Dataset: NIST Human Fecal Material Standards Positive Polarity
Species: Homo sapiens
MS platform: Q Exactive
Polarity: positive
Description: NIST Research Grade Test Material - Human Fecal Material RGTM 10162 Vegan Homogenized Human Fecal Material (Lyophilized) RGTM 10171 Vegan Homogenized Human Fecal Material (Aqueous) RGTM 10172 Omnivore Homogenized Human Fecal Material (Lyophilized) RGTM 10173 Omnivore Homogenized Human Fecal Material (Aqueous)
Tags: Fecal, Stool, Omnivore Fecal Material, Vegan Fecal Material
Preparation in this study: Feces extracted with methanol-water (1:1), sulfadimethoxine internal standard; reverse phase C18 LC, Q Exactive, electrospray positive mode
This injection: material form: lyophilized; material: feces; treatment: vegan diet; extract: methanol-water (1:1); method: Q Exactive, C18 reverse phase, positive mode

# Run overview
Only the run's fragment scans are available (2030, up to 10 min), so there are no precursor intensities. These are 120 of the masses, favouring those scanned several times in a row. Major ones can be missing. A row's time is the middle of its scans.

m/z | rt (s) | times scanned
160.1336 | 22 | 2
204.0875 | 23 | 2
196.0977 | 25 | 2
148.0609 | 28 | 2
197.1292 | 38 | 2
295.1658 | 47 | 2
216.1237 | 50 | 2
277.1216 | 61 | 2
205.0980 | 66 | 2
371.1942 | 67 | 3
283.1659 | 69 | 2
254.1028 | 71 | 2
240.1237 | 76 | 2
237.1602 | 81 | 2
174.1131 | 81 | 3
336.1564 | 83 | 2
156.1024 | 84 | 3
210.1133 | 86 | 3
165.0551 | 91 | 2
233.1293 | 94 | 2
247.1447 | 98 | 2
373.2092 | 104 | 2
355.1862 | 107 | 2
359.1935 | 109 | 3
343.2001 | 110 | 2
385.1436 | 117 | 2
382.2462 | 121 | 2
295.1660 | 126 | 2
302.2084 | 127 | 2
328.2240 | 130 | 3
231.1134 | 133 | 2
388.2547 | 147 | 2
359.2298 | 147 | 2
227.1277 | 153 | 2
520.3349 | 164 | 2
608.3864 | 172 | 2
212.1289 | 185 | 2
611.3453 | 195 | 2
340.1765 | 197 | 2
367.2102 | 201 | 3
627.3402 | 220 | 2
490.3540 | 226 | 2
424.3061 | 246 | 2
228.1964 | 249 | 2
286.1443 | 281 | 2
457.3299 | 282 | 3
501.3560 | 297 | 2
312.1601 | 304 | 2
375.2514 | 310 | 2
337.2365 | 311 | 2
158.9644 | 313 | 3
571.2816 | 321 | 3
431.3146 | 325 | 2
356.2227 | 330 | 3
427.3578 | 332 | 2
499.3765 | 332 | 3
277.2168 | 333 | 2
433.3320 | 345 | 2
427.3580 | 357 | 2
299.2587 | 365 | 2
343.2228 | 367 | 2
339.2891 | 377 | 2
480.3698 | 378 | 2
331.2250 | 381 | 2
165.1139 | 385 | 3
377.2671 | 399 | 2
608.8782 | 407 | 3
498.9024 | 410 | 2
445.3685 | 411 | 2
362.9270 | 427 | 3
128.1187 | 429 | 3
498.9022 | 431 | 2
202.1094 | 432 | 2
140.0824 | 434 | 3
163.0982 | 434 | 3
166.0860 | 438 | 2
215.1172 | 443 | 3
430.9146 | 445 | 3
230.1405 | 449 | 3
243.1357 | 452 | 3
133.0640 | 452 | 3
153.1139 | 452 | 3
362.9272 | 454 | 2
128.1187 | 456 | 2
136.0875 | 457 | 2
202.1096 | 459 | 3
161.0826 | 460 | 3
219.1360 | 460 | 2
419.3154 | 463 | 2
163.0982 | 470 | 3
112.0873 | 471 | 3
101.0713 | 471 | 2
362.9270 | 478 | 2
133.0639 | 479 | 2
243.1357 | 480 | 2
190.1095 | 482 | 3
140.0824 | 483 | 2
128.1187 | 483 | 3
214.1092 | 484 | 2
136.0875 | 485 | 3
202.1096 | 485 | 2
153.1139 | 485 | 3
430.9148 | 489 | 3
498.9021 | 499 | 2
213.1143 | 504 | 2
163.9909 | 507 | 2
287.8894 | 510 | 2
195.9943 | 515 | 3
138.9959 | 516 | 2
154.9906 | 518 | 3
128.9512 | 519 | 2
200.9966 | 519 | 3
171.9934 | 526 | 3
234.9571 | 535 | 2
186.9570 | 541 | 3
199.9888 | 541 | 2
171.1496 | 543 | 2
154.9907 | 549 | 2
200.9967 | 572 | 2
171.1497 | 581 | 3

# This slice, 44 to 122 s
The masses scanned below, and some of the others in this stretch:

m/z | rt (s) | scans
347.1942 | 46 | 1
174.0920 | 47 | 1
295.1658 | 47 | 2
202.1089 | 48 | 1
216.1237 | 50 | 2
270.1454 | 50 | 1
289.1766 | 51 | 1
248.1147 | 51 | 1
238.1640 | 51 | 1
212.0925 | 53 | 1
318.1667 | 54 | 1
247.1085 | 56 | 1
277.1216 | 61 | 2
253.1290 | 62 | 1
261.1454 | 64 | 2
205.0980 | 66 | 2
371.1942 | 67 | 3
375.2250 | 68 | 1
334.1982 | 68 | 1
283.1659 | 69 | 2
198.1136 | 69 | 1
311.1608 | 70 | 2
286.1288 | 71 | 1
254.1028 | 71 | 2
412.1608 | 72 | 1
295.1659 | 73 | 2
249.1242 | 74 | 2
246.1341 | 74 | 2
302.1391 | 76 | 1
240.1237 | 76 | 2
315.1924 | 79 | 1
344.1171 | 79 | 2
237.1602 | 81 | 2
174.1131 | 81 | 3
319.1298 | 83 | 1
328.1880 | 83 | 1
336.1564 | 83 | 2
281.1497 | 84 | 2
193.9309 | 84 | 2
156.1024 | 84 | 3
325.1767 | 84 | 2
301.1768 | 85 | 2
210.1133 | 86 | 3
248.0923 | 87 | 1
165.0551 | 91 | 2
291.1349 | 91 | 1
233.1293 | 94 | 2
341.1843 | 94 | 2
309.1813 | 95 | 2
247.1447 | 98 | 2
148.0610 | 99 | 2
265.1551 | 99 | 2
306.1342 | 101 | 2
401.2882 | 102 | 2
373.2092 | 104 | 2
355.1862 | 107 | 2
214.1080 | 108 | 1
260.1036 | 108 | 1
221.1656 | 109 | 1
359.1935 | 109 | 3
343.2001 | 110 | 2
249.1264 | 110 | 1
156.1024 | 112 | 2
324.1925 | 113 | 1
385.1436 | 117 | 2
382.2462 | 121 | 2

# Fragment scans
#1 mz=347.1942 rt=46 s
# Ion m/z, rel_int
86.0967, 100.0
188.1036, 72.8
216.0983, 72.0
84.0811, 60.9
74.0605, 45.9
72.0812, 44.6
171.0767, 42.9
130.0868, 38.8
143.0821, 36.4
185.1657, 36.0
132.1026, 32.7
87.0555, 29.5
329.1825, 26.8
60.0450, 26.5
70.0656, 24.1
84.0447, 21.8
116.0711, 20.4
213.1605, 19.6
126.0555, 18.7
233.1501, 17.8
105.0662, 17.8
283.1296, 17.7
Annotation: Likely formula C14H26N4O6 ([M+H]+, ion C14H27N4O6+). Confidence 0.97.
Chance of each structure for C14H26N4O6 [M+H]+: Asn-Thr-Leu, CC(C)CC(NC(=O)C(NC(=O)C(N)CC(N)=O)C(C)O)C(=O)O, p=0.13 | Asn-Thr-Ile, CCC(C)C(NC(=O)C(NC(=O)C(N)CC(N)=O)C(C)O)C(=O)O, p=0.06 | not listed, p=0.81
Assigned peaks: 60.0450 = C2H6NO+ | 70.0656 = C4H8N+ | 72.0812 = C4H10N+ | 74.0605 = C3H8NO+ | 84.0447 = C4H6NO+ | 84.0811 = C5H10N+ | 86.0967 = C5H12N+ | 87.0555 = C3H7N2O+ | 105.0662 = C3H9N2O2+ | 116.0711 = C5H10NO2+ | 126.0555 = C6H8NO2+ | 130.0868 = C6H12NO2+ | 132.1026 = C6H14NO2+ | 143.0821 = C6H11N2O2+ | 171.0767 = C7H11N2O3+ (loss of C7H16N2O3) | 185.1657 = C10H21N2O+ (loss of C4H6N2O5) | 188.1036 = C7H14N3O3+ (loss of C7H13NO3) | 213.1605 = C11H21N2O2+ (loss of C3H6N2O4) | 216.0983 = C8H14N3O4+ (loss of C6H13NO2) | 233.1501 = C10H21N2O4+ (loss of C4H6N2O2) | 283.1296 = C13H19N2O5+ | 329.1825 = C14H25N4O5+ (loss of H2O)

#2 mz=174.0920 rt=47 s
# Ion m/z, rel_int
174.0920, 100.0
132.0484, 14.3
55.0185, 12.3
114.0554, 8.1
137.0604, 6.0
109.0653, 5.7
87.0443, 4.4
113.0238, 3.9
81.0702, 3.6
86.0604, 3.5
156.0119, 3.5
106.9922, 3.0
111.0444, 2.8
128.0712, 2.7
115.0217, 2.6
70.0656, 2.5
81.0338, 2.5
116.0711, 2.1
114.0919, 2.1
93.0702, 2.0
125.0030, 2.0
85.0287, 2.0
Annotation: Fragments with one fitting formula: 93.0702 C7H9+, 81.0702 C6H9+, 81.0338 C5H5O+, 55.0185 C3H3O+. No formula scored well. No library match.

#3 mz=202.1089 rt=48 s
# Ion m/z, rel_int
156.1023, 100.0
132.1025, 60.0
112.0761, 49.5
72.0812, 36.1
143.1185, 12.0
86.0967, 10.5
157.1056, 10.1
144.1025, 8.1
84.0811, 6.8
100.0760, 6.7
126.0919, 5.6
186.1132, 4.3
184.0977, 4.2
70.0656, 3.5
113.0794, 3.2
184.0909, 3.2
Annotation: Precursor loses CH2O2 to 156.1023. Fragments with one fitting formula: 156.1023 C8H14NO2+, 144.1025 C7H14NO2+, 132.1025 C6H14NO2+, 126.0919 C7H12NO+, 112.0761 C6H10NO+, 100.0760 C5H10NO+, 86.0967 C5H12N+, 84.0811 C5H10N+, 72.0812 C4H10N+. No formula scored well. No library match.

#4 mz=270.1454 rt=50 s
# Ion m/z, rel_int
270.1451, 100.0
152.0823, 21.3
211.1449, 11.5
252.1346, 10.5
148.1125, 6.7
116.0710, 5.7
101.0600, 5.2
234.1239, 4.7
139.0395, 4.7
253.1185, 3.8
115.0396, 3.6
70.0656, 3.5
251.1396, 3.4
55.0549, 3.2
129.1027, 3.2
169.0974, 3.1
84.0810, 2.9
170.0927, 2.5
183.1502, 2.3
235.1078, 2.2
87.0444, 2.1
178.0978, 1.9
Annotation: Best ion formula, uncertain: C12H20N3O4+. Confidence 0.77.
Assigned peaks: 55.0549 = C4H7+ | 70.0656 = C4H8N+ | 84.0810 = C5H10N+ (loss of C7H10N2O4) | 87.0444 = C4H7O2+ (loss of C8H13N3O2) | 101.0600 = C5H9O2+ (loss of C7H11N3O2) | 115.0396 = C5H7O3+ (loss of C7H13N3O) | 116.0710 = C5H10NO2+ (loss of C7H10N2O2) | 129.1027 = C6H13N2O+ (loss of C6H7NO3) | 139.0395 = C7H7O3+ (loss of C5H13N3O) | 148.1125 = C10H14N+ (loss of C2H6N2O4) | 152.0823 = C7H10N3O+ (loss of C5H10O3) | 169.0974 = C8H13N2O2+ (loss of C4H7NO2) | 170.0927 = C7H12N3O2+ (loss of C5H8O2) | 178.0978 = C9H12N3O+ (loss of C3H8O3) | 183.1502 = C10H19N2O+ (loss of C2HNO3) | 211.1449 = C11H19N2O2+ (loss of CHNO2) | 234.1239 = C12H16N3O2+ (loss of 2 H2O) | 235.1078 = C12H15N2O3+ (loss of H2O + NH3) | 252.1346 = C12H18N3O3+ (loss of H2O) | 253.1185 = C12H17N2O4+ (loss of NH3) | 270.1451 = C12H20N3O4+ (precursor)

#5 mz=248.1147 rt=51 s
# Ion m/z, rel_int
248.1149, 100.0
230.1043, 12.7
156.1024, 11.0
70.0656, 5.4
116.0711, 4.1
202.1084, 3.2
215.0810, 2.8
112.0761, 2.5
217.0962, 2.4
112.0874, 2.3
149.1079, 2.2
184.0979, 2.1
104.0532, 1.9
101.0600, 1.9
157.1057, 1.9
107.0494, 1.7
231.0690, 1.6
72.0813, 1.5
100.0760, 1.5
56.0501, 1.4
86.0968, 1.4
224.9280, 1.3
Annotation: Best ion formula, uncertain: C11H14N5O2+. Confidence 0.56.
Assigned peaks: 56.0501 = C3H6N+ (loss of C8H8N4O2) | 70.0656 = C4H8N+ (loss of C7H6N4O2) | 72.0813 = C4H10N+ (loss of C7H4N4O2) | 100.0760 = C5H10NO+ (loss of C6H4N4O) | 101.0600 = C5H9O2+ (loss of C6H5N5) | 107.0494 = C7H7O+ (loss of C4H7N5O) | 112.0761 = C6H10NO+ (loss of C5H4N4O) | 112.0874 = C5H10N3+ (loss of C6H4N2O2) | 116.0711 = C5H10NO2+ (loss of C6H4N4) | 149.1079 = C9H13N2+ (loss of C2HN3O2) | 215.0810 = C10H9N5O+• | 217.0962 = C10H11N5O+• | 230.1043 = C11H12N5O+ (loss of H2O) | 248.1149 = C11H14N5O2+ (precursor)

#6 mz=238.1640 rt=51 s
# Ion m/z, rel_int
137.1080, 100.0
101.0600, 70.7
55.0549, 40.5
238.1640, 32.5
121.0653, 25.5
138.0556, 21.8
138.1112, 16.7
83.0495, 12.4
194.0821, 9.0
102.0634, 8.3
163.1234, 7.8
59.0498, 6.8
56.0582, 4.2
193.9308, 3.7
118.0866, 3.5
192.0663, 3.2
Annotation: The ion is C13H21N2O2+. What was isolated is the M+1 isotope of that ion. Confidence 0.92.

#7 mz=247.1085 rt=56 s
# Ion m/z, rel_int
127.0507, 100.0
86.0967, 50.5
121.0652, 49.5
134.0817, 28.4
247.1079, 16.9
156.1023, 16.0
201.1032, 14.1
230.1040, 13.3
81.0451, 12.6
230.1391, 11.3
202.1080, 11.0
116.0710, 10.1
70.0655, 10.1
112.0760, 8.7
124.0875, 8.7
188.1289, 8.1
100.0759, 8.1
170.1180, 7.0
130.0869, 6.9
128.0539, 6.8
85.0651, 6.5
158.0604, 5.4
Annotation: Likely formula C13H14N2O3 ([M+H]+, ion C13H15N2O3+). Confidence 0.83.
Assigned peaks: 70.0655 = C4H8N+ (loss of C9H7NO3) | 81.0451 = C4H5N2+ (loss of C9H10O3) | 85.0651 = C5H9O+ (loss of C8H6N2O2) | 100.0759 = C5H10NO+ (loss of C8H5NO2) | 112.0760 = C6H10NO+ (loss of C7H5NO2) | 116.0710 = C5H10NO2+ (loss of C8H5NO) | 121.0652 = C8H9O+ (loss of C5H6N2O2) | 127.0507 = C5H7N2O2+ (loss of C8H8O) | 158.0604 = C10H8NO+ (loss of C3H7NO2) | 201.1032 = C12H13N2O+ (loss of CH2O2) | 247.1079 = C13H15N2O3+ (precursor)

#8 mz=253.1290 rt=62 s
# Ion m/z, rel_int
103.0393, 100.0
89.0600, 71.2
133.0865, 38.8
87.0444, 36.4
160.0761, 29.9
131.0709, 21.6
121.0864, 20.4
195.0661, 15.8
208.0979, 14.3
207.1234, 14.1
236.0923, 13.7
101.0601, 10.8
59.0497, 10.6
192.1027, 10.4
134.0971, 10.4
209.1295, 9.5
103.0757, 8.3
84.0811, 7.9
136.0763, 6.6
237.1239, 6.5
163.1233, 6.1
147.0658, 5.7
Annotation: Likely formula C10H20O7 ([M+H]+, ion C10H21O7+). Confidence 0.98.
Assigned peaks: 59.0497 = C3H7O+ (loss of C7H14O6) | 87.0444 = C4H7O2+ (loss of C6H14O5) | 89.0600 = C4H9O2+ (loss of C6H12O5) | 101.0601 = C5H9O2+ (loss of C5H12O5) | 103.0393 = C4H7O3+ (loss of C6H14O4) | 103.0757 = C5H11O2+ (loss of C5H10O5) | 121.0864 = C5H13O3+ (loss of C5H8O4) | 131.0709 = C6H11O3+ (loss of C4H10O4) | 133.0865 = C6H13O3+ (loss of C4H8O4) | 147.0658 = C6H11O4+ (loss of C4H10O3) | 207.1234 = C9H19O5+ (loss of CH2O2)

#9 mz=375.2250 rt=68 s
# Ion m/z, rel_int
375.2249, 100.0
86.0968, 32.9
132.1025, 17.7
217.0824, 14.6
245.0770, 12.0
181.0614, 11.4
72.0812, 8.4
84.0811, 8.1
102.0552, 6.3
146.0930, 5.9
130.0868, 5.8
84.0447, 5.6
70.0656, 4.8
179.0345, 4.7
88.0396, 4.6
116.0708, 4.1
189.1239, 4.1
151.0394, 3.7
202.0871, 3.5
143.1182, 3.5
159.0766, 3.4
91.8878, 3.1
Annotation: The ion is C16H31N4O6+. Another ion of the same compound would help confirm this. Confidence 0.95.
Assigned peaks: 70.0656 = C4H8N+ | 72.0812 = C4H10N+ | 84.0447 = C4H6NO+ | 84.0811 = C5H10N+ | 86.0968 = C5H12N+ | 88.0396 = C3H6NO2+ | 102.0552 = C4H8NO2+ | 116.0708 = C5H10NO2+ | 130.0868 = C6H12NO2+ | 132.1025 = C6H14NO2+ | 143.1182 = C7H15N2O+ | 146.0930 = C5H12N3O2+ | 151.0394 = C8H7O3+ | 159.0766 = C6H11N2O3+ | 179.0345 = C9H7O4+ | 181.0614 = C8H9N2O3+ | 189.1239 = C8H17N2O3+ (loss of C8H14N2O3) | 202.0871 = C12H12NO2+ | 217.0824 = C8H13N2O5+ (loss of C8H18N2O) | 245.0770 = C9H13N2O6+ (loss of C7H18N2) | 375.2249 = C16H31N4O6+ (precursor)

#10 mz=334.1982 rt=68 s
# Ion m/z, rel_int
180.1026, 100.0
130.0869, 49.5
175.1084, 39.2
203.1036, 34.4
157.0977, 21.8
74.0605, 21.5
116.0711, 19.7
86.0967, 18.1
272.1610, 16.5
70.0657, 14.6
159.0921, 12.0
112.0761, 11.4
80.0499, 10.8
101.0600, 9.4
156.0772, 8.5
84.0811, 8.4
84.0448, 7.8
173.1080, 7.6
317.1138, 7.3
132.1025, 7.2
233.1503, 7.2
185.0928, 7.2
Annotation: Likely formula C14H27N3O6 ([M+H]+, ion C14H28N3O6+). Confidence 0.98.
Assigned peaks: 70.0657 = C4H8N+ | 74.0605 = C3H8NO+ | 80.0499 = C5H6N+ | 84.0448 = C4H6NO+ | 84.0811 = C5H10N+ | 86.0967 = C5H12N+ | 101.0600 = C5H9O2+ | 112.0761 = C6H10NO+ | 116.0711 = C5H10NO2+ | 130.0869 = C6H12NO2+ | 132.1025 = C6H14NO2+ | 156.0772 = C6H10N3O2+ (loss of C8H18O4) | 157.0977 = C7H13N2O2+ (loss of C7H15NO4) | 159.0921 = C10H11N2+ | 173.1080 = C11H13N2+ | 175.1084 = C7H15N2O3+ (loss of C7H13NO3) | 180.1026 = C10H14NO2+ | 185.0928 = C8H13N2O3+ (loss of C6H15NO3) | 203.1036 = C8H15N2O4+ (loss of C6H13NO2) | 233.1503 = C10H21N2O4+ (loss of C4H7NO2) | 272.1610 = C12H22N3O4+ (loss of C2H6O2)

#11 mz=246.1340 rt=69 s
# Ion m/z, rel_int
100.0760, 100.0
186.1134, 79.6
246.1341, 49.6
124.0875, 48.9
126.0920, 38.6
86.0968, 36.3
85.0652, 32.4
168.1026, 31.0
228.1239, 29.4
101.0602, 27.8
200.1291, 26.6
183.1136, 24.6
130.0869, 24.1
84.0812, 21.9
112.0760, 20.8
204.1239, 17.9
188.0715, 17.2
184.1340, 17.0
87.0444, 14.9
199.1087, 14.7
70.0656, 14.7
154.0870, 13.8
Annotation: Likely formula C11H19NO5 ([M+H]+, ion C11H20NO5+). Confidence 0.97.
Assigned peaks: 70.0656 = C4H8N+ (loss of C7H12O5) | 84.0812 = C5H10N+ (loss of C6H10O5) | 85.0652 = C5H9O+ (loss of C6H11NO4) | 86.0968 = C5H12N+ (loss of C6H8O5) | 87.0444 = C4H7O2+ (loss of C7H13NO3) | 100.0760 = C5H10NO+ (loss of C6H10O4) | 101.0602 = C5H9O2+ (loss of C6H11NO3) | 112.0760 = C6H10NO+ (loss of C5H10O4) | 126.0920 = C7H12NO+ (loss of C4H8O4) | 130.0869 = C6H12NO2+ (loss of C5H8O3) | 154.0870 = C8H12NO2+ (loss of C3H8O3) | 168.1026 = C9H14NO2+ (loss of C2H6O3) | 184.1340 = C10H18NO2+ (loss of CH2O3) | 186.1134 = C9H16NO3+ (loss of C2H4O2) | 200.1291 = C10H18NO3+ (loss of CH2O2) | 204.1239 = C9H18NO4+ (loss of C2H2O) | 228.1239 = C11H18NO4+ (loss of H2O) | 246.1341 = C11H20NO5+ (precursor)

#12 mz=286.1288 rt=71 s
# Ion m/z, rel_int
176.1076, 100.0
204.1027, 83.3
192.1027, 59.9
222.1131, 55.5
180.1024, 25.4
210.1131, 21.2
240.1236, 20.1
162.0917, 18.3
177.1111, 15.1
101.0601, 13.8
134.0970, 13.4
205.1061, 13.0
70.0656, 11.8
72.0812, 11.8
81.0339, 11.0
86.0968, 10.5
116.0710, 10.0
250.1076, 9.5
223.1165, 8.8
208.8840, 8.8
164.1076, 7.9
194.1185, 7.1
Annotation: Likely formula C13H19NO6 ([M+H]+, ion C13H20NO6+). Confidence 0.95.
Assigned peaks: 70.0656 = C4H8N+ | 72.0812 = C4H10N+ | 81.0339 = C5H5O+ | 86.0968 = C5H12N+ | 101.0601 = C5H9O2+ (loss of C8H11NO4) | 116.0710 = C5H10NO2+ (loss of C8H10O4) | 134.0970 = C9H12N+ (loss of C4H8O6) | 162.0917 = C10H12NO+ (loss of C3H8O5) | 164.1076 = C10H14NO+ (loss of C3H6O5) | 176.1076 = C11H14NO+ (loss of C2H6O5) | 180.1024 = C10H14NO2+ (loss of C3H6O4) | 192.1027 = C11H14NO2+ (loss of C2H6O4) | 194.1185 = C11H16NO2+ (loss of C2H4O4) | 204.1027 = C12H14NO2+ | 210.1131 = C11H16NO3+ (loss of C2H4O3) | 222.1131 = C12H16NO3+ (loss of CH2O2 + H2O) | 240.1236 = C12H18NO4+ (loss of CH2O2) | 250.1076 = C13H16NO4+ (loss of 2 H2O)

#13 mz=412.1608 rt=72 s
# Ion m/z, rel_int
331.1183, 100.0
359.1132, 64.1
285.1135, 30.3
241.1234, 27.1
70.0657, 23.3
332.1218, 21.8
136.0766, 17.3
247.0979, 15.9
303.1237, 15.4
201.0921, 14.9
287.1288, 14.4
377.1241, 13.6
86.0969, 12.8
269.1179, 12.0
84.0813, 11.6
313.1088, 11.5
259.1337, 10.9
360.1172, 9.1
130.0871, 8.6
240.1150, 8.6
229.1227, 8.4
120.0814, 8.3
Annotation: The ion is C19H26NO9+. Confidence 1.00.
Assigned peaks: 201.0921 = C13H13O2+ | 229.1227 = C15H17O2+ (loss of C4H9NO7) | 241.1234 = C16H17O2+ (loss of C3H9NO7) | 247.0979 = C14H15O4+ (loss of C5H11NO5) | 259.1337 = C16H19O3+ (loss of C3H7NO6) | 269.1179 = C17H17O3+ | 285.1135 = C17H17O4+ | 287.1288 = C17H19O4+ (loss of C2H7NO5) | 303.1237 = C17H19O5+ (loss of C2H7NO4) | 313.1088 = C18H17O5+ | 331.1183 = C18H19O6+ | 359.1132 = C19H19O7+ (loss of 2 H2O + NH3) | 377.1241 = C19H21O8+ (loss of H2O + NH3)

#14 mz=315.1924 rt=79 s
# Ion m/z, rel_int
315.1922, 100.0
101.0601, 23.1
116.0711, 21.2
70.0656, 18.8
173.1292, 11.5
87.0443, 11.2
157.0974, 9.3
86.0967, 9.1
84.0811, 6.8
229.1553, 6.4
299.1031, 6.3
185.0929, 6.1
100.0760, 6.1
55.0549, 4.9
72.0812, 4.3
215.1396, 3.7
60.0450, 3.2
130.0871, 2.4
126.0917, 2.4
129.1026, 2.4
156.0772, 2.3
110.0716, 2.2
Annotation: Best ion formula, uncertain: C15H27N2O5+. Confidence 0.51.
Assigned peaks: 55.0549 = C4H7+ | 60.0450 = C2H6NO+ | 70.0656 = C4H8N+ | 72.0812 = C4H10N+ | 84.0811 = C5H10N+ | 86.0967 = C5H12N+ | 87.0443 = C4H7O2+ | 100.0760 = C5H10NO+ | 101.0601 = C5H9O2+ | 116.0711 = C5H10NO2+ (loss of C10H17NO3) | 126.0917 = C7H12NO+ (loss of C8H15NO4) | 129.1026 = C6H13N2O+ (loss of C9H14O4) | 130.0871 = C6H12NO2+ (loss of C9H15NO3) | 157.0974 = C7H13N2O2+ (loss of C8H14O3) | 173.1292 = C8H17N2O2+ (loss of C7H10O3) | 185.0929 = C8H13N2O3+ (loss of C7H14O2) | 215.1396 = C10H19N2O3+ (loss of C5H8O2) | 229.1553 = C11H21N2O3+ (loss of C4H6O2) | 315.1922 = C15H27N2O5+ (precursor)

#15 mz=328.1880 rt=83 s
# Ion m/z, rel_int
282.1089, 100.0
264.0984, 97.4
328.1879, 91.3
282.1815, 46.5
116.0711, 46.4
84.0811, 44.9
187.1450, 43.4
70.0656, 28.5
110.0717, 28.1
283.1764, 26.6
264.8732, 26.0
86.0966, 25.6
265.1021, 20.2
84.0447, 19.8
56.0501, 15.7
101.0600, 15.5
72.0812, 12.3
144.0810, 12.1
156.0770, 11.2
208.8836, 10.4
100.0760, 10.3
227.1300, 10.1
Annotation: Fragments with one fitting formula: 156.0770 C6H10N3O2+, 144.0810 C10H10N+, 116.0711 C5H10NO2+, 110.0717 C5H8N3+, 101.0600 C5H9O2+, 100.0760 C5H10NO+, 86.0966 C5H12N+, 84.0811 C5H10N+, 84.0447 C4H6NO+, 72.0812 C4H10N+, 70.0656 C4H8N+, 56.0501 C3H6N+. Often a marker: 110.0717 (histidine immonium), 86.0966 (leucine or isoleucine immonium), 84.0811 (lysine or pipecolate immonium); isomers are possible. No formula scored well. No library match.

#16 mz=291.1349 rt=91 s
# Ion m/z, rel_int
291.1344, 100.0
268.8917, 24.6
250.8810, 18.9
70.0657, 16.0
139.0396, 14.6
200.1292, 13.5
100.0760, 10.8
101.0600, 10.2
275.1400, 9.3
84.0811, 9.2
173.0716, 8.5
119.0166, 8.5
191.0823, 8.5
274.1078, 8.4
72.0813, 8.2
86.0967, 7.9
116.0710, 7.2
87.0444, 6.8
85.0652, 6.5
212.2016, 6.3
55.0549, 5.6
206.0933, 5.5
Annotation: Best ion formula, uncertain: C15H19N2O4+. This scan alone may not settle the call. Confidence 0.88.
Assigned peaks: 55.0549 = C4H7+ | 70.0657 = C4H8N+ | 72.0813 = C4H10N+ | 84.0811 = C5H10N+ | 85.0652 = C5H9O+ | 86.0967 = C5H12N+ | 87.0444 = C4H7O2+ | 100.0760 = C5H10NO+ (loss of C10H9NO3) | 101.0600 = C5H9O2+ (loss of C10H10N2O2) | 116.0710 = C5H10NO2+ (loss of C10H9NO2) | 139.0396 = C7H7O3+ (loss of C8H12N2O) | 173.0716 = C10H9N2O+ (loss of C5H10O3) | 191.0823 = C10H11N2O2+ (loss of C5H8O2) | 274.1078 = C15H16NO4+ (loss of NH3) | 291.1344 = C15H19N2O4+ (precursor)

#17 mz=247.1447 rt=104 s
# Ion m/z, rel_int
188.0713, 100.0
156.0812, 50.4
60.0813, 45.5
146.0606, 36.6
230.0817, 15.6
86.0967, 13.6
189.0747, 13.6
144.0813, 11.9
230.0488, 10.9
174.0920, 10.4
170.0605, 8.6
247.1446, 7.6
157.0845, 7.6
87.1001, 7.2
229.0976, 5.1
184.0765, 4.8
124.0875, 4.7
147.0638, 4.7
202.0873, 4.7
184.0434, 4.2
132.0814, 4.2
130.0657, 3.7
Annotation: The ion is C14H19N2O2+. Confidence 1.00.
Assigned peaks: 60.0813 = C3H10N+ (loss of C11H9NO2) | 86.0967 = C5H12N+ (loss of C9H7NO2) | 132.0814 = C9H10N+ (loss of C5H9NO2) | 144.0813 = C10H10N+ (loss of C4H9NO2) | 146.0606 = C9H8NO+ (loss of C5H11NO) | 156.0812 = C11H10N+ (loss of C3H9NO2) | 170.0605 = C11H8NO+ | 174.0920 = C11H12NO+ (loss of C3H7NO) | 184.0765 = C12H10NO+ | 188.0713 = C11H10NO2+ (loss of C3H9N) | 202.0873 = C12H12NO2+ (loss of C2H7N) | 247.1446 = C14H19N2O2+ (precursor)

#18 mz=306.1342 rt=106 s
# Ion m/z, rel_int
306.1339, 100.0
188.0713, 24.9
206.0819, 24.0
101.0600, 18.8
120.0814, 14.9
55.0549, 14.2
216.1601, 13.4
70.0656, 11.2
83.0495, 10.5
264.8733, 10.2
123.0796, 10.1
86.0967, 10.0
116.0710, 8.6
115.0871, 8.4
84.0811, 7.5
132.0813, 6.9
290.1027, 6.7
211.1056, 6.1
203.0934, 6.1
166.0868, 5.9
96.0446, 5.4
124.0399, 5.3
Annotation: The ion is C16H20NO5+. Confidence 0.96.
Assigned peaks: 55.0549 = C4H7+ | 70.0656 = C4H8N+ | 83.0495 = C5H7O+ | 84.0811 = C5H10N+ | 86.0967 = C5H12N+ | 96.0446 = C5H6NO+ | 101.0600 = C5H9O2+ | 116.0710 = C5H10NO2+ (loss of C11H10O3) | 120.0814 = C8H10N+ (loss of C8H10O5) | 124.0399 = C6H6NO2+ (loss of C10H14O3) | 132.0813 = C9H10N+ (loss of C7H10O5) | 166.0868 = C9H12NO2+ (loss of C7H8O3) | 188.0713 = C11H10NO2+ (loss of C5H10O3) | 206.0819 = C11H12NO3+ (loss of C5H8O2) | 290.1027 = C15H16NO5+ (loss of CH4) | 306.1339 = C16H20NO5+ (precursor)

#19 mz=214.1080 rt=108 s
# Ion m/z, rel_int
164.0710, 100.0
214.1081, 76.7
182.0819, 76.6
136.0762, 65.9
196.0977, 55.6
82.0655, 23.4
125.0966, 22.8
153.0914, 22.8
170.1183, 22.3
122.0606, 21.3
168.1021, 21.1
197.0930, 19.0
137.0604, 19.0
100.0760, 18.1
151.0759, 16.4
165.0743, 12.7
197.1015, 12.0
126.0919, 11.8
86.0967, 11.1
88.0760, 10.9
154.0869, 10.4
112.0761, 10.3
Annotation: Likely formula C10H15NO4 ([M+H]+, ion C10H16NO4+). Confidence 0.91.
Assigned peaks: 82.0655 = C5H8N+ (loss of C5H8O4) | 86.0967 = C5H12N+ (loss of C5H4O4) | 88.0760 = C4H10NO+ (loss of C6H6O3) | 100.0760 = C5H10NO+ (loss of C5H6O3) | 112.0761 = C6H10NO+ (loss of C4H6O3) | 122.0606 = C7H8NO+ (loss of C3H8O3) | 125.0966 = C8H13O+ (loss of C2H3NO3) | 126.0919 = C7H12NO+ (loss of C3H4O3) | 136.0762 = C8H10NO+ (loss of C2H6O3) | 137.0604 = C8H9O2+ (loss of C2H7NO2) | 151.0759 = C9H11O2+ (loss of CH5NO2) | 153.0914 = C9H13O2+ (loss of CH3NO2) | 154.0869 = C8H12NO2+ (loss of C2H4O2) | 164.0710 = C9H10NO2+ | 168.1021 = C9H14NO2+ (loss of CH2O2) | 170.1183 = C9H16NO2+ (loss of CO2) | 182.0819 = C9H12NO3+ (loss of CH4O) | 196.0977 = C10H14NO3+ (loss of H2O) | 214.1081 = C10H16NO4+ (precursor)

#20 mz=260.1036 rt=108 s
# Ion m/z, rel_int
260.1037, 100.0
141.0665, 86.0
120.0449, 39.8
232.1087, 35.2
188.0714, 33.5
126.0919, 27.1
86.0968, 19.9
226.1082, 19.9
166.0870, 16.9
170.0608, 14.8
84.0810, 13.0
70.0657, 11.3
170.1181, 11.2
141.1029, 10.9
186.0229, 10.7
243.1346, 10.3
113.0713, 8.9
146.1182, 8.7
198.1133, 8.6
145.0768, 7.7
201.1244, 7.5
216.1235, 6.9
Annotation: The ion is C13H14N3O3+. Another ion of the same compound would help confirm this. Confidence 0.94.
Assigned peaks: 70.0657 = C4H8N+ (loss of C9H6N2O3) | 84.0810 = C5H10N+ (loss of C8H4N2O3) | 113.0713 = C5H9N2O+ (loss of C8H5NO2) | 120.0449 = C7H6NO+ (loss of C6H8N2O2) | 141.0665 = C6H9N2O2+ (loss of C7H5NO) | 145.0768 = C9H9N2+ (loss of C4H5NO3) | 166.0870 = C9H12NO2+ (loss of C4H2N2O) | 170.0608 = C11H8NO+ (loss of C2H6N2O2) | 188.0714 = C11H10NO2+ (loss of C2H4N2O) | 232.1087 = C12H14N3O2+ (loss of CO) | 260.1037 = C13H14N3O3+ (precursor)

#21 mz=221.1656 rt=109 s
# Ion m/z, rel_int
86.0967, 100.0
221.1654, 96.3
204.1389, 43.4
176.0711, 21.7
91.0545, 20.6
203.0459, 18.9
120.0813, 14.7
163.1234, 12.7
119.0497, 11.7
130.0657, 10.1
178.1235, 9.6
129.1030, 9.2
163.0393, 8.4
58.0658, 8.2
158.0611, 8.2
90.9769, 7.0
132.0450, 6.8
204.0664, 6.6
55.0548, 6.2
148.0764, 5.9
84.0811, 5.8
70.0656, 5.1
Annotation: Likely formula C13H20N2O ([M+H]+, ion C13H21N2O+). Confidence 0.88.
Chance of each structure for C13H20N2O [M+H]+: N-(5-aminopentyl)-2-phenylacetamide, NCCCCCNC(=O)Cc1ccccc1 (in silico), p=0.20 | not listed, p=0.80
Assigned peaks: 55.0548 = C4H7+ (loss of C9H14N2O) | 58.0658 = C3H8N+ (loss of C10H13NO) | 70.0656 = C4H8N+ (loss of C9H13NO) | 84.0811 = C5H10N+ (loss of C8H11NO) | 86.0967 = C5H12N+ (loss of C8H9NO) | 91.0545 = C7H7+ (loss of C6H14N2O) | 119.0497 = C8H7O+ (loss of C5H14N2) | 120.0813 = C8H10N+ (loss of C5H11NO) | 129.1030 = C6H13N2O+ (loss of C7H8) | 148.0764 = C9H10NO+ (loss of C4H11N) | 163.1234 = C10H15N2+ (loss of C3H6O) | 178.1235 = C11H16NO+ (loss of C2H5N) | 204.1389 = C13H18NO+ (loss of NH3) | 221.1654 = C13H21N2O+ (precursor)

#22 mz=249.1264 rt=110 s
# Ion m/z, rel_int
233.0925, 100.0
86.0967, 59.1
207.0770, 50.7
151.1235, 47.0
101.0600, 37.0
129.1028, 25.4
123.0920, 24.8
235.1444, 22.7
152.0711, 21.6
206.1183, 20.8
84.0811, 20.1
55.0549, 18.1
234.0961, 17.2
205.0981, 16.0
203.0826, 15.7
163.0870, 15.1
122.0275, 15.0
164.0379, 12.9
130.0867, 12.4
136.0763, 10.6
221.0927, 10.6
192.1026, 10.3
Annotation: Best ion formula, uncertain: C10H21N2O3S+. This scan alone may not settle the call. Confidence 0.53.
Chance of each structure for C10H20N2O3S [M+H]+: CSCCC(NC(=O)C(N)C(C)C)C(=O)O, p=0.12 | not listed, p=0.88
Assigned peaks: 55.0549 = C4H7+ (loss of C6H14N2O3S) | 84.0811 = C5H10N+ (loss of C5H11NO3S) | 86.0967 = C5H12N+ (loss of C5H9NO3S) | 101.0600 = C5H9O2+ (loss of C5H12N2OS) | 122.0275 = C3H8NO2S+ (loss of C7H13NO) | 123.0920 = C7H11N2+ | 129.1028 = C6H13N2O+ (loss of C4H8O2S) | 130.0867 = C6H12NO2+ (loss of C4H9NOS) | 136.0763 = C8H10NO+ | 151.1235 = C9H15N2+ | 152.0711 = C8H10NO2+ | 163.0870 = C9H11N2O+ | 164.0379 = C5H10NO3S+ (loss of C5H11N)

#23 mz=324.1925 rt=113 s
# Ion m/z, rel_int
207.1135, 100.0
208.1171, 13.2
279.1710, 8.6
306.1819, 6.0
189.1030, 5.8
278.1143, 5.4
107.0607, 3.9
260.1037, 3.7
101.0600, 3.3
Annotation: Best ion formula, uncertain: C16H26N3O4+. Confidence 0.79.
Assigned peaks: 189.1030 = C11H13N2O+ (loss of C5H13NO3) | 207.1135 = C11H15N2O2+ (loss of C5H11NO2) | 279.1710 = C15H23N2O3+ (loss of CH3NO) | 306.1819 = C16H24N3O3+ (loss of H2O)

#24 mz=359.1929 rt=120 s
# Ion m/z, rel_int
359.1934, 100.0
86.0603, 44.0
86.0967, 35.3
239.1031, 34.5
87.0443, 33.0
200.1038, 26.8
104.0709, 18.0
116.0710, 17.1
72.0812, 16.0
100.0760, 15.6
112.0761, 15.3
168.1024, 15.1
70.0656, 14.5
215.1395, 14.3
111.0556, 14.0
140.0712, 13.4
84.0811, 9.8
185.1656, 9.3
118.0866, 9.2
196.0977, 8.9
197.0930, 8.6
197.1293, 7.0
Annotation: Likely formula C15H26N4O6 ([M+H]+, ion C15H27N4O6+). This scan alone may not settle the call. Confidence 0.88.
Assigned peaks: 70.0656 = C4H8N+ | 72.0812 = C4H10N+ | 84.0811 = C5H10N+ | 86.0603 = C4H8NO+ | 86.0967 = C5H12N+ | 87.0443 = C4H7O2+ | 100.0760 = C5H10NO+ | 104.0709 = C4H10NO2+ | 111.0556 = C5H7N2O+ | 112.0761 = C6H10NO+ | 116.0710 = C5H10NO2+ | 118.0866 = C5H12NO2+ | 140.0712 = C7H10NO2+ | 168.1024 = C9H14NO2+ (loss of C6H13N3O4) | 185.1656 = C10H21N2O+ (loss of C5H6N2O5) | 196.0977 = C10H14NO3+ (loss of C5H13N3O3) | 197.0930 = C9H13N2O3+ (loss of C6H14N2O3) | 197.1293 = C10H17N2O2+ (loss of C5H10N2O4) | 200.1038 = C8H14N3O3+ (loss of C7H13NO3) | 215.1395 = C10H19N2O3+ (loss of C5H8N2O3) | 239.1031 = C11H15N2O4+ (loss of C4H12N2O2) | 359.1934 = C15H27N4O6+ (precursor)

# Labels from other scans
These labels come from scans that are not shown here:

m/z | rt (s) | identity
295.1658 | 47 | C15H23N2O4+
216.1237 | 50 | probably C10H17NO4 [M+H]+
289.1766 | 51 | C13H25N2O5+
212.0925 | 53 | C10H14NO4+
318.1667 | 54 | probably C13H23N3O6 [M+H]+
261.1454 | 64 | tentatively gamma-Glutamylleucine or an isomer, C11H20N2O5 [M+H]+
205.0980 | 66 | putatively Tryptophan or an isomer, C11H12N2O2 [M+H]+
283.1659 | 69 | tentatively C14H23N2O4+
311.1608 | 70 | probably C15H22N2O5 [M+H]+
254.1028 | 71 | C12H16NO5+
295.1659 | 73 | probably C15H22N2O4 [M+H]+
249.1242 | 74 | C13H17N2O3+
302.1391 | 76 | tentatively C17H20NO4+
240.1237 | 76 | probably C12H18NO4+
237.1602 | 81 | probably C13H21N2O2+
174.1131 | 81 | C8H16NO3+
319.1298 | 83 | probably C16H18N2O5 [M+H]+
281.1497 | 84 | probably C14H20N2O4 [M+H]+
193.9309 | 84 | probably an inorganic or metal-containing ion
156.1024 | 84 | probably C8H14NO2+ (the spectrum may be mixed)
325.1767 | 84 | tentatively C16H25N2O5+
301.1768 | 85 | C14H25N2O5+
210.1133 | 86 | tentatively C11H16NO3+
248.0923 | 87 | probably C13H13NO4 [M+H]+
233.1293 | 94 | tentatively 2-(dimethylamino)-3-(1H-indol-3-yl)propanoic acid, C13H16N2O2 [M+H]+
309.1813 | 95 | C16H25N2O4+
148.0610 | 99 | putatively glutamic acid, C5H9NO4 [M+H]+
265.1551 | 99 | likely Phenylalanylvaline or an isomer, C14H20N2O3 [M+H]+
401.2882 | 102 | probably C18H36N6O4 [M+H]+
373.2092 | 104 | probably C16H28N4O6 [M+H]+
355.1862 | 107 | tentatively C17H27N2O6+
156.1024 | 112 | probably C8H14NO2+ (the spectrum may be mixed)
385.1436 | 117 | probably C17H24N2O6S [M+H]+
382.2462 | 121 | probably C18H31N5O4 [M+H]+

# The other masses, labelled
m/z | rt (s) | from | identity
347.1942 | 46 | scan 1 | probably C14H26N4O6 [M+H]+
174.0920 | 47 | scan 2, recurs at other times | unlabelled (perhaps background, or a peak's tail)
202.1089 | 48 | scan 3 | unlabelled
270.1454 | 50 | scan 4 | tentatively C12H20N3O4+
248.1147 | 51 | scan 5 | tentatively C11H14N5O2+
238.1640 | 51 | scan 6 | perhaps an isotope peak of C13H21N2O2+
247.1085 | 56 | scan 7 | probably C13H14N2O3 [M+H]+
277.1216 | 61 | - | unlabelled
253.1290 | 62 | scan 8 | probably C10H20O7 [M+H]+
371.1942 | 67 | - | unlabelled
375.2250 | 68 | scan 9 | probably C16H31N4O6+
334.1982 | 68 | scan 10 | probably C14H27N3O6 [M+H]+
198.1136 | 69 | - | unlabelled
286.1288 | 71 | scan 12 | probably C13H19NO6 [M+H]+
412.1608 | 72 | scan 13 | C19H26NO9+
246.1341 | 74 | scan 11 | probably C11H19NO5 [M+H]+
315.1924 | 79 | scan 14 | tentatively C15H27N2O5+
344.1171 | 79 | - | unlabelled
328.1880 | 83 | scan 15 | unlabelled
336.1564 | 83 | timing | probably [M+NH4]+ of the molecule that gives 319.1298 (C16H18N2O5)
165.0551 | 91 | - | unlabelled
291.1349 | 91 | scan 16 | tentatively C15H19N2O4+
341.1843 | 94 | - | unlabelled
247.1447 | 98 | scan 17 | C14H19N2O2+
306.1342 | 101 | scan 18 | C16H20NO5+
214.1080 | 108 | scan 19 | probably C10H15NO4 [M+H]+
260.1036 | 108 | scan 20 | probably C13H14N3O3+
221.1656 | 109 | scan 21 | probably C13H20N2O [M+H]+
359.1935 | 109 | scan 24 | probably C15H26N4O6 [M+H]+
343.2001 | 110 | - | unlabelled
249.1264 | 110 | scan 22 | tentatively C10H21N2O3S+
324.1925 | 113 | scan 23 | tentatively C16H26N3O4+

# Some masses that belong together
- At 83 s, 2 masses probably come from one molecule, C16H18N2O5: 319.1298 [M+H]+ and 336.1564 [M+NH4]+.